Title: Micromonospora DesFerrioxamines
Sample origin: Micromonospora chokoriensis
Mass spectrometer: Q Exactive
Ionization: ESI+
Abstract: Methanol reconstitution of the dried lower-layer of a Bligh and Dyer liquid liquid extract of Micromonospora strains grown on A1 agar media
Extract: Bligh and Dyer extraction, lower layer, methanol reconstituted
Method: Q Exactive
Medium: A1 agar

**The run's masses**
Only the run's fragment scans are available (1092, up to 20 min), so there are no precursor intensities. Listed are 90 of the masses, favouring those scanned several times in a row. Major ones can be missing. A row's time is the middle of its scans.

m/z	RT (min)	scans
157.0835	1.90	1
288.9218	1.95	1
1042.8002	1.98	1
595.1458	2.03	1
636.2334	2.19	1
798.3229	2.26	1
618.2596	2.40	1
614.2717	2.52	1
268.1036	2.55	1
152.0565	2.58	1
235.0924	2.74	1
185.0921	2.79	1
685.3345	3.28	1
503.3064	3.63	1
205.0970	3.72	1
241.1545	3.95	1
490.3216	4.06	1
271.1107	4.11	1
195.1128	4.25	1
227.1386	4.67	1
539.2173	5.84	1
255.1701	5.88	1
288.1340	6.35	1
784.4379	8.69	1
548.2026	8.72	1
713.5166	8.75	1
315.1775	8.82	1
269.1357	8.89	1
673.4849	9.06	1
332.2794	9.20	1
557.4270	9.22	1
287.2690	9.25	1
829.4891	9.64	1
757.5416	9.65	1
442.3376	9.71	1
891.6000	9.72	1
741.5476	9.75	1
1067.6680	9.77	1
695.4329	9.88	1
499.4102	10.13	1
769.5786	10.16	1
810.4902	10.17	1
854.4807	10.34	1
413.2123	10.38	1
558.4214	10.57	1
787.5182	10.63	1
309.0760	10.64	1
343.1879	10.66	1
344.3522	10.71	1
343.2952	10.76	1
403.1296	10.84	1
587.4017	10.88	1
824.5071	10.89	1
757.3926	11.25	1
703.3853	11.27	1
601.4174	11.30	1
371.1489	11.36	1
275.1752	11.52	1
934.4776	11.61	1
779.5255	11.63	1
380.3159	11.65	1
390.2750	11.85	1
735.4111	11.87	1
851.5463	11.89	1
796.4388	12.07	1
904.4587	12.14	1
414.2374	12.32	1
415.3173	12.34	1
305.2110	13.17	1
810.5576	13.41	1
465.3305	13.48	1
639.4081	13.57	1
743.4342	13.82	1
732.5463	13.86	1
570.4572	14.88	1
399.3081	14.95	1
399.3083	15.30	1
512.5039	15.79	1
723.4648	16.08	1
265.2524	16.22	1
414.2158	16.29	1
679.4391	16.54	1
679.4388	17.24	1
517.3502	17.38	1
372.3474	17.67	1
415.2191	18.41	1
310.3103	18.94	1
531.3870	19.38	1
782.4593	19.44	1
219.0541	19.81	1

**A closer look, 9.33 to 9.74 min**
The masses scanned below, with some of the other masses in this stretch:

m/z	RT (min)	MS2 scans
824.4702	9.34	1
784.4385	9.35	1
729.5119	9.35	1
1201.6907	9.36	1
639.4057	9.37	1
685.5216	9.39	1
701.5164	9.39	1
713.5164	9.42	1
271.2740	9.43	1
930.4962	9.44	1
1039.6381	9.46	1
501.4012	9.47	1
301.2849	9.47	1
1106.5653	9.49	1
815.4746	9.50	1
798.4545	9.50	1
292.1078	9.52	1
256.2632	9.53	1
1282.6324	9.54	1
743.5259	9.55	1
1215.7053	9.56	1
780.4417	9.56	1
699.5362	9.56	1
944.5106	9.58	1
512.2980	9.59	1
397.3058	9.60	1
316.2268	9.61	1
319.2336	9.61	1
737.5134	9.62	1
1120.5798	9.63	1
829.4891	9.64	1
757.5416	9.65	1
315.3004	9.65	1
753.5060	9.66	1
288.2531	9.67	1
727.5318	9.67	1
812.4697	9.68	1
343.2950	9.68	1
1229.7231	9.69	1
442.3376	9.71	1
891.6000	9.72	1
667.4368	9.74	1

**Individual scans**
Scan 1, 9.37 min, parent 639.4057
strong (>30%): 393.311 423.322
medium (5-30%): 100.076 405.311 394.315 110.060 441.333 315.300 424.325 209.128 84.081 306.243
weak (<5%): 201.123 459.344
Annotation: Small ions: 110.060 C6H8NO+, 100.076 C5H10NO+, 84.081 C5H10N+. No formula scored well. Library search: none.

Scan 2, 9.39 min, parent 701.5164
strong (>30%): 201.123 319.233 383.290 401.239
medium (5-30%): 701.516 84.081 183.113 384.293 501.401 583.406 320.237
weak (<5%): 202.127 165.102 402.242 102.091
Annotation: Level 3: related to the [M+H]+ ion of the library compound, CCCCCCCCCCCCCC(=O)N(O)CCCCCNC(=O)CCC(=O)N(O)CCCCCNC(=O)CCC(=O)N(O)CCCCCN, with -C2H4 (-28.0313 Da). That gives C35H68N6O8 ([M+H]+). Likely change: C2H4 fewer (chain two carbons shorter). The link is tentative.
Assigned peaks:
m/z 165.102 C9H13N2O+
m/z 183.113 C9H15N2O2+
m/z 201.123 C9H17N2O3+
m/z 383.290 C21H39N2O4+
m/z 401.239 C18H33N4O6+
m/z 583.406 C30H55N4O7+ loss of C5H14N2O
m/z 701.516 C35H69N6O8+ precursor

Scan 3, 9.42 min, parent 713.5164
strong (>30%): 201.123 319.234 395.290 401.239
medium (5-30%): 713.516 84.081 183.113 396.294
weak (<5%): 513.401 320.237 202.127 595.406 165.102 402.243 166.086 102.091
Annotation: Level 3: related to the [M+H]+ ion of a known compound, CCCCCCCCCCCCCC(=O)N(O)CCCCCNC(=O)CCC(=O)N(O)CCCCCNC(=O)CCC(=O)N(O)CCCCCN, with -CH4 (-16.0313 Da). Formula C36H68N6O8, [M+H]+. The scaffold is a hypothesis.
Assigned peaks:
m/z 165.102 C9H13N2O+
m/z 183.113 C9H15N2O2+
m/z 201.123 C9H17N2O3+
m/z 395.290 C22H39N2O4+
m/z 401.239 C18H33N4O6+
m/z 595.406 C31H55N4O7+ loss of C5H14N2O
m/z 713.516 C36H69N6O8+ precursor

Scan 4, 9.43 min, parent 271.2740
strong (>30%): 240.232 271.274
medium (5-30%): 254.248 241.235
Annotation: Likely formula C16H34N2O ([M+H]+, ion C16H35N2O+). Confidence 1.00.
Assigned peaks:
m/z 240.232 C15H30NO+ loss of CH5N
m/z 254.248 C16H32NO+ loss of NH3
m/z 271.274 C16H35N2O+ precursor

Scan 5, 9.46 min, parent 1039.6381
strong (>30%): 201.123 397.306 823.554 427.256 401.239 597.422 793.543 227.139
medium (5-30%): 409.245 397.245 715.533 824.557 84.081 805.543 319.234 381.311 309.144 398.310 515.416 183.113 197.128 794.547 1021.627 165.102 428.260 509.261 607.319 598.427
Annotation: Precursor loses C12H20O10 to 715.533. Small ions: 165.102 C9H13N2O+, 84.081 C5H10N+. No formula scored well. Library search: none.

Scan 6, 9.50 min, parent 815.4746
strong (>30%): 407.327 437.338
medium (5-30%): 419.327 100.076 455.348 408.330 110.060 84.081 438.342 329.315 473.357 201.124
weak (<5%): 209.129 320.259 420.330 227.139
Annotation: Small ions: 110.060 C6H8NO+, 100.076 C5H10NO+, 84.081 C5H10N+. No formula scored well. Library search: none.

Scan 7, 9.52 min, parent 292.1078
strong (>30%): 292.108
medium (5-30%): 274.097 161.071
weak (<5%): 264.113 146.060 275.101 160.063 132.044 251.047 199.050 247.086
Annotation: Likely formula C17H13N3O2 ([M+H]+, ion C17H14N3O2+). Confidence 0.96.
Chance of each structure for C17H13N3O2 [M+H]+:
O=C1Nc2ccccc2C1Cc1nc2ccccc2c(=O)[nH]1 (in silico) (0.16)
O=c1c2ccccc2nc2n1C1Nc3ccccc3C1(O)C2 (0.05)
none of these (0.79)
Assigned peaks:
m/z 132.044 C8H6NO+ loss of C9H8N2O
m/z 146.060 C9H8NO+ loss of C8H6N2O
m/z 161.071 C9H9N2O+ loss of C8H5NO
m/z 199.050 C11H7N2O2+ loss of C6H7N
m/z 264.113 C16H14N3O+ loss of CO
m/z 274.097 C17H12N3O+ loss of H2O
m/z 292.108 C17H14N3O2+ precursor

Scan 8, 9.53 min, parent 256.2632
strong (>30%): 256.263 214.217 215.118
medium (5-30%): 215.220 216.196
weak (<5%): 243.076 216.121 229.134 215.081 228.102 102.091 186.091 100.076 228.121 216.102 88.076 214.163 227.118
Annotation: Likely formula C16H33NO ([M+H]+, ion C16H34NO+).

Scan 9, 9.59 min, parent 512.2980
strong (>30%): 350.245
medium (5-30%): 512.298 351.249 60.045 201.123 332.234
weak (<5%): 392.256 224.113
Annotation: Precursor loses C6H10O5 to 350.245. Small ions: 60.045 C2H6NO+. No formula scored well. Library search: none.

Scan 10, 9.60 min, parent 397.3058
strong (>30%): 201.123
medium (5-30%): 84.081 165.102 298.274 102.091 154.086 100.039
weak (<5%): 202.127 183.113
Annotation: Best ion formula, uncertain: C22H41N2O4+. Confidence 0.65.
Assigned peaks:
m/z 84.081 C5H10N+
m/z 100.039 C4H6NO2+
m/z 102.091 C5H12NO+
m/z 154.086 C8H12NO2+
m/z 165.102 C9H13N2O+
m/z 201.123 C9H17N2O3+ loss of C13H24O
m/z 298.274 C18H36NO2+ loss of C4H5NO2

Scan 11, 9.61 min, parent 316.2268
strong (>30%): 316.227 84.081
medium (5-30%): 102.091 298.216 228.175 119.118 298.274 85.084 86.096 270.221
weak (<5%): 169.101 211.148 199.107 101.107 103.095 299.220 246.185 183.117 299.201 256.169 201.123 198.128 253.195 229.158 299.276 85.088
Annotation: The ion is C20H30NO2+. Confidence 0.99.
Assigned peaks:
m/z 84.081 C5H10N+
m/z 86.096 C5H12N+
m/z 102.091 C5H12NO+
m/z 169.101 C13H13+ loss of C7H17NO2
m/z 183.117 C14H15+ loss of C6H15NO2
m/z 211.148 C16H19+ loss of C4H11NO2
m/z 228.175 C16H22N+ loss of C4H8O2
m/z 246.185 C16H24NO+ loss of C4H6O
m/z 270.221 C19H28N+ loss of CH2O2
m/z 298.216 C20H28NO+ loss of H2O
m/z 316.227 C20H30NO2+ precursor

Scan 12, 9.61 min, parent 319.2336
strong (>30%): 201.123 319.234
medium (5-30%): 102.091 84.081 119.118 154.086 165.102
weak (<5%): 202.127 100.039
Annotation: Likely formula C14H30N4O4 ([M+H]+, ion C14H31N4O4+). Confidence 0.92.
Chance of each structure for C14H30N4O4 [M+H]+:
NCCCCCN(O)C(=O)CCC(=O)NCCCCCNO (in silico) (0.17)
NCCCCCN(O)C(=O)CCC(=O)N(O)CCCCCN (in silico) (0.04)
none of these (0.79)
Assigned peaks:
m/z 84.081 C5H10N+
m/z 100.039 C4H6NO2+
m/z 102.091 C5H12NO+
m/z 119.118 C5H15N2O+
m/z 154.086 C8H12NO2+
m/z 165.102 C9H13N2O+
m/z 201.123 C9H17N2O3+ loss of C5H14N2O
m/z 319.234 C14H31N4O4+ precursor

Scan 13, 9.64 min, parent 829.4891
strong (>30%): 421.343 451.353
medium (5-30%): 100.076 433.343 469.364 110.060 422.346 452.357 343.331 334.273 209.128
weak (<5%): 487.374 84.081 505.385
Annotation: Small ions: 110.060 C6H8NO+, 100.076 C5H10NO+. No formula scored well. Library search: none.

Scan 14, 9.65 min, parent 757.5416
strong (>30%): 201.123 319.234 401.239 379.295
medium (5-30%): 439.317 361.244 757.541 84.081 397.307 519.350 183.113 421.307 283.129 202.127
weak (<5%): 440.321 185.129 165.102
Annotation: Best ion formula, uncertain: C38H73N6O9+. Confidence 0.58.
Assigned peaks:
m/z 84.081 C5H10N+
m/z 183.113 C9H15N2O2+
m/z 201.123 C9H17N2O3+
m/z 283.129 C13H19N2O5+
m/z 319.234 C14H31N4O4+
m/z 361.244 C16H33N4O5+
m/z 379.295 C22H39N2O3+
m/z 401.239 C18H33N4O6+
m/z 421.307 C24H41N2O4+
m/z 439.317 C24H43N2O5+
m/z 519.350 C23H47N6O7+
m/z 757.541 C38H73N6O9+ precursor

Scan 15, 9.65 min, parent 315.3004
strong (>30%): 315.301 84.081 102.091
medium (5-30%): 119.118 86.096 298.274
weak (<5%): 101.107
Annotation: Level 3: related to the [M+H]+ ion of Lys-C13:0, CCCCCCCCCCCCC(=O)NC(CCCCN)C(=O)O, with -CO (-27.9949 Da). Formula C18H38N2O2, [M+H]+. Treat the relationship as a lead only.
Assigned peaks:
m/z 84.081 C5H10N+
m/z 101.107 C5H13N2+
m/z 102.091 C5H12NO+
m/z 119.118 C5H15N2O+ loss of C13H24O
m/z 315.301 C18H39N2O2+ precursor

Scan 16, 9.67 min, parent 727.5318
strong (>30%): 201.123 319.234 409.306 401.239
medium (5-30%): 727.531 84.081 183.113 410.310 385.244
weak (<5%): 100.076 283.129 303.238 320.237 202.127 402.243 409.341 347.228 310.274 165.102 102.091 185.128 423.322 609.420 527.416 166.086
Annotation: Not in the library, but it fragments like a known compound (CCCCCCCCCCCCCC(=O)N(O)CCCCCNC(=O)CCC(=O)N(O)CCCCCNC(=O)CCC(=O)N(O)CCCCCN) offset by -2.0157 = -H2. So [M+H]+ of C37H70N6O8. Most simply two fewer hydrogens (one more ring or double bond), position undetermined. The formula is firmer than the structure.
Assigned peaks:
m/z 165.102 C9H13N2O+
m/z 183.113 C9H15N2O2+
m/z 201.123 C9H17N2O3+
m/z 283.129 C13H19N2O5+
m/z 310.274 C19H36NO2+
m/z 401.239 C18H33N4O6+
m/z 409.306 C23H41N2O4+
m/z 609.420 C32H57N4O7+ loss of C5H14N2O
m/z 727.531 C37H71N6O8+ precursor

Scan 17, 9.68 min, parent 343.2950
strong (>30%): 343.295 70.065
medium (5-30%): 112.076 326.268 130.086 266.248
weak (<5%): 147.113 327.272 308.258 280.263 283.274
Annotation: The ion is C19H39N2O3+. Confidence 0.96.
Assigned peaks:
m/z 70.065 C4H8N+
m/z 112.076 C6H10NO+
m/z 130.086 C6H12NO2+
m/z 147.113 C6H15N2O2+ loss of C13H24O
m/z 266.248 C17H32NO+ loss of C2H7NO2
m/z 308.258 C19H34NO2+ loss of H2O + NH3
m/z 326.268 C19H36NO3+ loss of NH3
m/z 343.295 C19H39N2O3+ precursor

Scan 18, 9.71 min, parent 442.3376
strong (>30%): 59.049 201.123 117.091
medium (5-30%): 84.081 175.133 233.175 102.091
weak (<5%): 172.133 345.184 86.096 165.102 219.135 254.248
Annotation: The ion is C21H48NO8+. Confidence 0.96. Class: Organooxygen compounds.
Assigned peaks:
m/z 59.049 C3H7O+
m/z 117.091 C6H13O2+
m/z 172.133 C9H18NO2+
m/z 175.133 C9H19O3+
m/z 233.175 C12H25O4+

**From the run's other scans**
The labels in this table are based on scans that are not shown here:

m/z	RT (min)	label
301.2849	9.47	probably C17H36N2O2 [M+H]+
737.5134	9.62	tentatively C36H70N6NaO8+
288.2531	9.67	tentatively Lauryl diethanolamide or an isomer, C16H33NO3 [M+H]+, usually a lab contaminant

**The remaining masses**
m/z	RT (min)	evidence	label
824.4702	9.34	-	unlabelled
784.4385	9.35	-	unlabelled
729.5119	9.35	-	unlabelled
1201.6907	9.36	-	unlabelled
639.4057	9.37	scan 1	unlabelled
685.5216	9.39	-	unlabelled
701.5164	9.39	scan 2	probably C35H68N6O8 [M+H]+
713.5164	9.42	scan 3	probably C36H68N6O8 [M+H]+
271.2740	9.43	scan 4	probably C16H34N2O [M+H]+
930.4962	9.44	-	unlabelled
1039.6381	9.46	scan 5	unlabelled
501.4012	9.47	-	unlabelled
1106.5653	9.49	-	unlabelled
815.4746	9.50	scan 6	unlabelled
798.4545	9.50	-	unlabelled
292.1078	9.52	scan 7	probably C17H13N3O2 [M+H]+
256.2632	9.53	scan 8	probably C16H33NO [M+H]+
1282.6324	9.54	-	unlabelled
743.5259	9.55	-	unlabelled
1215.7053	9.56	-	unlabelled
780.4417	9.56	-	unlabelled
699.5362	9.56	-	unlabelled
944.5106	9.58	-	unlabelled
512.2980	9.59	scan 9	unlabelled
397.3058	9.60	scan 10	tentatively C22H41N2O4+
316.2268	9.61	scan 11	C20H30NO2+
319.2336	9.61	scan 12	probably C14H30N4O4 [M+H]+
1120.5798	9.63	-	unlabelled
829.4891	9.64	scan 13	unlabelled
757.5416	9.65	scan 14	tentatively C38H73N6O9+
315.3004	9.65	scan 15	probably C18H38N2O2 [M+H]+
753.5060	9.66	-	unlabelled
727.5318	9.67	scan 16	probably C37H70N6O8 [M+H]+
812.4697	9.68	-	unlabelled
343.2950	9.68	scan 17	C19H39N2O3+
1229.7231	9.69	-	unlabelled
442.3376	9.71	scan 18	C21H48NO8+
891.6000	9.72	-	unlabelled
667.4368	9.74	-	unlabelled